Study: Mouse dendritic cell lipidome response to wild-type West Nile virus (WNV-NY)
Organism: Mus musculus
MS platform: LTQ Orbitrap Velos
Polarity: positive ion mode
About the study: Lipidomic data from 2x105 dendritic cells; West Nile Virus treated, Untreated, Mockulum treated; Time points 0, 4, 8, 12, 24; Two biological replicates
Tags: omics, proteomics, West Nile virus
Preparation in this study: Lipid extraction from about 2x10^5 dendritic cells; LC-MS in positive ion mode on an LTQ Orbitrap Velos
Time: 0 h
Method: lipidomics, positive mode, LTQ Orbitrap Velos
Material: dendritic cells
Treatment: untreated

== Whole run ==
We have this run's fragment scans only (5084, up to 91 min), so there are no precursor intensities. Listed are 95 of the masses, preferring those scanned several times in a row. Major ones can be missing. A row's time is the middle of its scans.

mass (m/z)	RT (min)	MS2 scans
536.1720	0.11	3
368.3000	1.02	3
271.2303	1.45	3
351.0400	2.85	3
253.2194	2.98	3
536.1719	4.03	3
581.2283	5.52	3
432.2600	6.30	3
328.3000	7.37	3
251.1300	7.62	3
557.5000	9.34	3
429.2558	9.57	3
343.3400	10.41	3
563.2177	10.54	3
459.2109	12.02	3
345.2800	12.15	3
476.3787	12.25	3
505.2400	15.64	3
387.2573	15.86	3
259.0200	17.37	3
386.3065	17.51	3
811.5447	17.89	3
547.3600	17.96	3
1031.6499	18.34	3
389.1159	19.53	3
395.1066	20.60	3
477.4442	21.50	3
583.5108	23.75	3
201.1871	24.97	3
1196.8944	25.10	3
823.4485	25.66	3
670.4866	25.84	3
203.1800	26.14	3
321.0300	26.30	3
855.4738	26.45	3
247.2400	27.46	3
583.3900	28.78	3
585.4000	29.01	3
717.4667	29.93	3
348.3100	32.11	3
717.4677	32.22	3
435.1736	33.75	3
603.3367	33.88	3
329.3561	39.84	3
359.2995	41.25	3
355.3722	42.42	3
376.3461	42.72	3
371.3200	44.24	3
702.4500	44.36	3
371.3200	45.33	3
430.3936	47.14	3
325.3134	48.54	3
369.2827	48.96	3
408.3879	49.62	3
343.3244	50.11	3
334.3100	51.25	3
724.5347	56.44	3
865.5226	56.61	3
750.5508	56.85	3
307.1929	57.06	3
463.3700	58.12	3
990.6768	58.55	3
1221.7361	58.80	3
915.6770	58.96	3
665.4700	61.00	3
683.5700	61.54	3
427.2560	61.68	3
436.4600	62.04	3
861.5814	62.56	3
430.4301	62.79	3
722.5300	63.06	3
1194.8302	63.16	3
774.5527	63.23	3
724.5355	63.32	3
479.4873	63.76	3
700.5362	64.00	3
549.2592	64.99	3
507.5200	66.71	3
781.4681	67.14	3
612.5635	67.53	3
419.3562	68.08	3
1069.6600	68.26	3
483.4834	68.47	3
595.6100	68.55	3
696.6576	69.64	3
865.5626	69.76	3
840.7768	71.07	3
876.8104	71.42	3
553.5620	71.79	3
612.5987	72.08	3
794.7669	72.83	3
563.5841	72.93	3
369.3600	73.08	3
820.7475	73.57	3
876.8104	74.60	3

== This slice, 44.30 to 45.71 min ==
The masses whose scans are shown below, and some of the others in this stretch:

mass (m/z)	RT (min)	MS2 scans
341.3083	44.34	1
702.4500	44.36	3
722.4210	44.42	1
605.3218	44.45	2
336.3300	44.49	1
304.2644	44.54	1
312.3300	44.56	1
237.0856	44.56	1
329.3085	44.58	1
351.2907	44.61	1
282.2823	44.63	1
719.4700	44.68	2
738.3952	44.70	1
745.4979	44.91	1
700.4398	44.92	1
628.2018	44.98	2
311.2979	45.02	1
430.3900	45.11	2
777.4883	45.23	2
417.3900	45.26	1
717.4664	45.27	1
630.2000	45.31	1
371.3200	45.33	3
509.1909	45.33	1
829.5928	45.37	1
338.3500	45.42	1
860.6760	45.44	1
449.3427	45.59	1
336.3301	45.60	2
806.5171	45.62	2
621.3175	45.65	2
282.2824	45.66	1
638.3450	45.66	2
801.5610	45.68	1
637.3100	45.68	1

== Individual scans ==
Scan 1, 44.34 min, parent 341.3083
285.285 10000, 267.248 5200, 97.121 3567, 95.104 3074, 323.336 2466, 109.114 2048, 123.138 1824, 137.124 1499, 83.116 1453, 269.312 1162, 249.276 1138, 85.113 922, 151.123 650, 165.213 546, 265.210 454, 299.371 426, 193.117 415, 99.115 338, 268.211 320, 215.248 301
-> Ion formula C21H41O3+; adduct and structure open. This scan alone may not settle the call. Some main peaks are unassigned, so the spectrum may be mixed.

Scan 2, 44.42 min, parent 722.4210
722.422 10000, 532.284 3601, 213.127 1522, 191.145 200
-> Ion C42H57N3NaO6+, likely [M+Na]+ of C42H57N3O6; structure open.
Peak formulas, by exact mass:
- 191.145: C13H19O+
- 722.422: C42H57N3NaO6+ precursor

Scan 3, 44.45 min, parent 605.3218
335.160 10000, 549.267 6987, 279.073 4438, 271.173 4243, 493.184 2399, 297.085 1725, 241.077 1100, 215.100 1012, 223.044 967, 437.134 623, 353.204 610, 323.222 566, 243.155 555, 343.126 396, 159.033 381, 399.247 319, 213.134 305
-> Likely Bis (2,4-di-tert-butylphenyl) pentaerythritol diphosphite, CC(C)(C)c1ccc(OP2OCC3(CO2)COP(Oc2ccc(C(C)(C)C)cc2C(C)(C)C)OC3)c(C(C)(C)C)c1 (C33H50O6P2, [M+H]+). This scan alone may not settle the call.
Peak formulas, by exact mass:
- 241.077: C8H19O4P2+
- 437.134: C21H27O6P2+ (loss of C12H24)
Possible structures for C33H50O6P2 [M+H]+ (probability):
- Bis (2,4-di-tert-butylphenyl) pentaerythritol diphosphite, CC(C)(C)c1ccc(OP2OCC3(CO2)COP(Oc2ccc(C(C)(C)C)cc2C(C)(C)C)OC3)c(C(C)(C)C)c1: 0.73
- something else: 0.27

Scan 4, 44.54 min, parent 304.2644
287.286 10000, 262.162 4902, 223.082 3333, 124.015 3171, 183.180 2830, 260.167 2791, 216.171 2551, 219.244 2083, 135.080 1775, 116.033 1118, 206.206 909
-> Ion formula C18H35NNaO+; adduct and structure open. This ion alone may not settle the call. Some main peaks are unassigned, so the spectrum may be mixed.

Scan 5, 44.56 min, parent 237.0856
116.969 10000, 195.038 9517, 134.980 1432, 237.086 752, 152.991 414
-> Reads as calcium adduct ion (CaC8H21O3S+).

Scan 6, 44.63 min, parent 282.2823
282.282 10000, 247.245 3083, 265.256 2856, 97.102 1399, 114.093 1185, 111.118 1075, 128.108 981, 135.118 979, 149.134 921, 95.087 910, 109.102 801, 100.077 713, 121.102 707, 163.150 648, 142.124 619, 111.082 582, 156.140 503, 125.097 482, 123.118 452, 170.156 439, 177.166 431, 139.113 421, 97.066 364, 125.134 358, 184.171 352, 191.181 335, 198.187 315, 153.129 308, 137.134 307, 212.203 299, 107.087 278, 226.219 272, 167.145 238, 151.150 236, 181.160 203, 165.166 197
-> A weak lead: FA 18:1 amide, C18H35NO, [M+H]+.
Peak formulas, by exact mass:
- 95.087: C7H11+ (loss of C11H25NO)
- 97.066: C6H9O+ (loss of C12H27N)
- 97.102: C7H13+ (loss of C11H23NO)
- 100.077: C5H10NO+ (loss of C13H26)
- 107.087: C8H11+
- 109.102: C8H13+ (loss of C10H23NO)
- 111.082: C7H11O+ (loss of C11H25N)
- 111.118: C8H15+ (loss of C10H21NO)
- 114.093: C6H12NO+ (loss of C12H24)
- 121.102: C9H13+
- 123.118: C9H15+ (loss of C9H21NO)
- 125.097: C8H13O+ (loss of C10H23N)
- 125.134: C9H17+ (loss of C9H19NO)
- 128.108: C7H14NO+ (loss of C11H22)
- 135.118: C10H15+
- 137.134: C10H17+ (loss of C8H19NO)
- 139.113: C9H15O+ (loss of C9H21N)
- 142.124: C8H16NO+ (loss of C10H20)
- 149.134: C11H17+
- 151.150: C11H19+ (loss of C7H17NO)
- 153.129: C10H17O+ (loss of C8H19N)
- 156.140: C9H18NO+ (loss of C9H18)
- 165.166: C12H21+ (loss of C6H15NO)
- 167.145: C11H19O+ (loss of C7H17N)
- 170.156: C10H20NO+ (loss of C8H16)
- 181.160: C12H21O+ (loss of C6H15N)
- 184.171: C11H22NO+ (loss of C7H14)
- 198.187: C12H24NO+ (loss of C6H12)
- 212.203: C13H26NO+ (loss of C5H10)
- 226.219: C14H28NO+ (loss of C4H8)
- 247.245: C18H31+ (loss of H2O + NH3)
- 265.256: C18H33O+ (loss of NH3)
- 282.282: C18H36NO+ precursor

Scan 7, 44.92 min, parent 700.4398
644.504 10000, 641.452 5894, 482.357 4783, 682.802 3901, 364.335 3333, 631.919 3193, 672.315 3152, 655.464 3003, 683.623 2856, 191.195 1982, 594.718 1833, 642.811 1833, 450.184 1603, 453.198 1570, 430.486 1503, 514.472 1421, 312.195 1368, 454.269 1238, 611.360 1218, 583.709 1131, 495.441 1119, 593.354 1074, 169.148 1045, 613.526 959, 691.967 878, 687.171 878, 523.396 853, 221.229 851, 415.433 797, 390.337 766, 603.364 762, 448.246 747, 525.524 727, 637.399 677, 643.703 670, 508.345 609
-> Tentative composition C42H58N3O6+. This ion alone may not settle the call. Some main peaks are unassigned, so the spectrum may be mixed.

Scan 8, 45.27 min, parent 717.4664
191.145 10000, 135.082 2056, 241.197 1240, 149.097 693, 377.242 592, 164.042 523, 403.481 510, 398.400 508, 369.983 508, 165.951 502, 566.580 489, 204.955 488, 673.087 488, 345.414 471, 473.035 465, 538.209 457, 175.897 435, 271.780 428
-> Tentative composition C42H61N4O6+. This ion alone may not settle the call.
Peak formulas, by exact mass:
- 135.082: C9H11O+
- 149.097: C10H13O+
- 191.145: C13H19O+
- 241.197: C18H25+
- 377.242: C16H33N4O6+
- 398.400: C25H52NO2+

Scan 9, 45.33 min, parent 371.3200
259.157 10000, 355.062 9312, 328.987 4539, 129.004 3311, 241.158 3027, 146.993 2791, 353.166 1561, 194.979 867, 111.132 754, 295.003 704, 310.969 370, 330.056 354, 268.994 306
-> Tentative composition C22H43O4+. This scan alone may not settle the call. Some main peaks are unassigned, so the spectrum may be mixed.

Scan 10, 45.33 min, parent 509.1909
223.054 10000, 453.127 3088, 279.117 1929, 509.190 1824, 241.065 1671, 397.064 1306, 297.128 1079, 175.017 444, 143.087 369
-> Likely metal adduct ion.

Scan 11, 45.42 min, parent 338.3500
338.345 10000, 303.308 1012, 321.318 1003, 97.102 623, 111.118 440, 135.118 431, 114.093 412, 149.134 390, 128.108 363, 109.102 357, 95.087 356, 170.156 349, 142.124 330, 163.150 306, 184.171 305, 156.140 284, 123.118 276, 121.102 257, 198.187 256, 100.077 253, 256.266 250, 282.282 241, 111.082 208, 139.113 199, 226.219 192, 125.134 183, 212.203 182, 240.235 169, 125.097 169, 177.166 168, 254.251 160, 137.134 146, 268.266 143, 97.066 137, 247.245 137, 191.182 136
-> Small ions: 125.134 C9H17+, 111.118 C8H15+, 97.102 C7H13+.

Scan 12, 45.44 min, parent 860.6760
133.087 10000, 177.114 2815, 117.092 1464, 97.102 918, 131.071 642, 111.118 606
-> [M+NH4]+ of C44H90O14; a weak lead is CCCCCCCCCCCCCCCCCCOCCOCCOCCOCCOCCOCCOCCOCCOCCOCCOCCOCCOCCO or something close to it.
Peak formulas, by exact mass:
- 97.102: C7H13+
- 111.118: C8H15+
- 117.092: C6H13O2+
- 131.071: C6H11O3+
- 133.087: C6H13O3+
- 177.114: C8H17O4+
Possible structures for C44H90O14 [M+NH4]+ (probability):
- CCCCCCCCCCCCCCCCCCOCCOCCOCCOCCOCCOCCOCCOCCOCCOCCOCCOCCOCCO: 0.33
- something else: 0.67

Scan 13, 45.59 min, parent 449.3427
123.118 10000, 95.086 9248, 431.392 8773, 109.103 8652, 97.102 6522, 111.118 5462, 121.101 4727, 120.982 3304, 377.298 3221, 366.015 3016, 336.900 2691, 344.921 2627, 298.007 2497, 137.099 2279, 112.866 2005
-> Small ions: 137.099 C9H13O+, 111.118 C8H15+, 109.103 C8H13+, 97.102 C7H13+.

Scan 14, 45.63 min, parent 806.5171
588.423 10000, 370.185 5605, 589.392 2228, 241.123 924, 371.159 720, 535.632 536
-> Ion C48H69N3NaO6+, likely [M+Na]+ of C48H69N3O6; structure open. This scan alone may not settle the call.

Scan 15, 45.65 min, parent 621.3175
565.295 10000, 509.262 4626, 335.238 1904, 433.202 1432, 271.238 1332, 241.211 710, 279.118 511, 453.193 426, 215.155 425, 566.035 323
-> Ion C33H51O7P2+, likely [M+H]+ of C33H50O7P2; structure open. This scan alone may not settle the call.
Peak formulas, by exact mass:
- 565.295: C30H47O6P2+ (loss of C3H4O)
Possible structures for C33H50O7P2 [M+H]+ (probability):
- CC(C)(C)c1ccc(OP2OCC3(CO2)COP(=O)(Oc2ccc(C(C)(C)C)cc2C(C)(C)C)OC3)c(C(C)(C)C)c1: 0.29
- CC(C)(C)c1ccc(OP2(=O)OCC3(CO2)COP(=O)(c2ccc(C(C)(C)C)cc2C(C)(C)C)OC3)c(C(C)(C)C)c1 (in silico): 0.03
- something else: 0.68

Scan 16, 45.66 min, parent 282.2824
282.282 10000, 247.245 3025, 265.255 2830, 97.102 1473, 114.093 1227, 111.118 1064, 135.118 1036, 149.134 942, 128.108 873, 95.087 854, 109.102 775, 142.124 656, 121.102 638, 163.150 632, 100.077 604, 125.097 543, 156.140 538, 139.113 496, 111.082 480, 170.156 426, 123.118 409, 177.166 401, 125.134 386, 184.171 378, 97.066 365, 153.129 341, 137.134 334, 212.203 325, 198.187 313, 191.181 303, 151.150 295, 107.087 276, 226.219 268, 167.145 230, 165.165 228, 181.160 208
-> A weak lead: FA 18:1 amide, C18H35NO, [M+H]+.
Peak formulas, by exact mass:
- 95.087: C7H11+ (loss of C11H25NO)
- 97.066: C6H9O+ (loss of C12H27N)
- 97.102: C7H13+ (loss of C11H23NO)
- 100.077: C5H10NO+ (loss of C13H26)
- 107.087: C8H11+
- 109.102: C8H13+ (loss of C10H23NO)
- 111.082: C7H11O+ (loss of C11H25N)
- 111.118: C8H15+ (loss of C10H21NO)
- 114.093: C6H12NO+ (loss of C12H24)
- 121.102: C9H13+
- 123.118: C9H15+ (loss of C9H21NO)
- 125.097: C8H13O+ (loss of C10H23N)
- 125.134: C9H17+ (loss of C9H19NO)
- 128.108: C7H14NO+ (loss of C11H22)
- 135.118: C10H15+
- 137.134: C10H17+ (loss of C8H19NO)
- 139.113: C9H15O+ (loss of C9H21N)
- 142.124: C8H16NO+ (loss of C10H20)
- 149.134: C11H17+
- 151.150: C11H19+ (loss of C7H17NO)
- 153.129: C10H17O+ (loss of C8H19N)
- 156.140: C9H18NO+ (loss of C9H18)
- 165.165: C12H21+ (loss of C6H15NO)
- 167.145: C11H19O+ (loss of C7H17N)
- 170.156: C10H20NO+ (loss of C8H16)
- 181.160: C12H21O+ (loss of C6H15N)
- 184.171: C11H22NO+ (loss of C7H14)
- 198.187: C12H24NO+ (loss of C6H12)
- 212.203: C13H26NO+ (loss of C5H10)
- 226.219: C14H28NO+ (loss of C4H8)
- 247.245: C18H31+ (loss of H2O + NH3)
- 265.255: C18H33O+ (loss of NH3)
- 282.282: C18H36NO+ precursor

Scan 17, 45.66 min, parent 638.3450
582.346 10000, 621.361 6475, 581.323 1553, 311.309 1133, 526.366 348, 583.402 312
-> Tentative composition C33H54NO7P2+. This ion alone may not settle the call.

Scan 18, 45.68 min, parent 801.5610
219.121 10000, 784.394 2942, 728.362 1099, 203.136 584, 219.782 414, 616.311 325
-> Ion C48H73N4O6+, likely [M+NH4]+ of C48H69N3O6; structure open. This ion alone may not settle the call.
Peak formulas, by exact mass:
- 219.121: C17H15+

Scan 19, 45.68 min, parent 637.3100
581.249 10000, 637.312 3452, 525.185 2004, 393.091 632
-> Losses from the precursor: C4H8 to 581.249. Candidate ion formulas, none certain: C29H49O15+ 0.35.

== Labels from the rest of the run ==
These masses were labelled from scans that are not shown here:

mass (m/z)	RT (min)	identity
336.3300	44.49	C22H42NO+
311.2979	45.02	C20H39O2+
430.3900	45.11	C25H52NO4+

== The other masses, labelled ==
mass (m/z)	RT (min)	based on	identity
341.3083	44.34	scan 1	probably C21H41O3+ (the spectrum may be mixed)
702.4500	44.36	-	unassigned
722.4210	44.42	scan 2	probably C42H57N3O6 [M+Na]+
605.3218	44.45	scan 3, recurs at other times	likely Bis (2,4-di-tert-butylphenyl) pentaerythritol diphosphite, C33H50O6P2 [M+H]+, usually a lab contaminant (perhaps background, or a peak's tail)
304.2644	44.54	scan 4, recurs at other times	probably C18H35NNaO+ (the spectrum may be mixed) (perhaps background, or a peak's tail)
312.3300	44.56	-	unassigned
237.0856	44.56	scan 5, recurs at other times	probably a calcium adduct ion (perhaps background, or a peak's tail)
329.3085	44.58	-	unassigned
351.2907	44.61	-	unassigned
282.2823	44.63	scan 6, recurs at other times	tentatively FA 18:1 amide, C18H35NO [M+H]+, usually a lab contaminant (perhaps background, or a peak's tail)
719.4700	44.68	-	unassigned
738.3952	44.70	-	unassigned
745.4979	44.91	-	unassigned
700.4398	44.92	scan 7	tentatively C42H58N3O6+ (the spectrum may be mixed)
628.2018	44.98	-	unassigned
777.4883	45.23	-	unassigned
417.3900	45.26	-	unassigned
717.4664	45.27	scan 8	tentatively C42H61N4O6+
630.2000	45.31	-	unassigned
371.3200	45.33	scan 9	tentatively C22H43O4+ (the spectrum may be mixed)
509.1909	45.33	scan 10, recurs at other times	probably a metal adduct ion (perhaps background, or a peak's tail)
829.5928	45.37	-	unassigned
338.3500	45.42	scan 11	unassigned
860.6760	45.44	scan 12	tentatively CCCCCCCCCCCCCCCCCCOCCOCCOCCOCCOCCOCCOCCOCCOCCOCCOCCOCCOCCO or an isomer, C44H90O14 [M+NH4]+, usually a lab contaminant
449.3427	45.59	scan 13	unassigned
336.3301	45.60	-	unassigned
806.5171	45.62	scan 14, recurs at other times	probably C48H69N3O6 [M+Na]+ (perhaps background, or a peak's tail)
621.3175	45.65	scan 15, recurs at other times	probably C33H50O7P2 [M+H]+ (perhaps background, or a peak's tail)
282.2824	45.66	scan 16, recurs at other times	tentatively FA 18:1 amide, C18H35NO [M+H]+, usually a lab contaminant (perhaps background, or a peak's tail)
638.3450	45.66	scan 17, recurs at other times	tentatively C33H54NO7P2+ (perhaps background, or a peak's tail)
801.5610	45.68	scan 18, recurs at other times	probably C48H69N3O6 [M+NH4]+ (perhaps background, or a peak's tail)
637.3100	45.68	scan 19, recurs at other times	unassigned (perhaps background, or a peak's tail)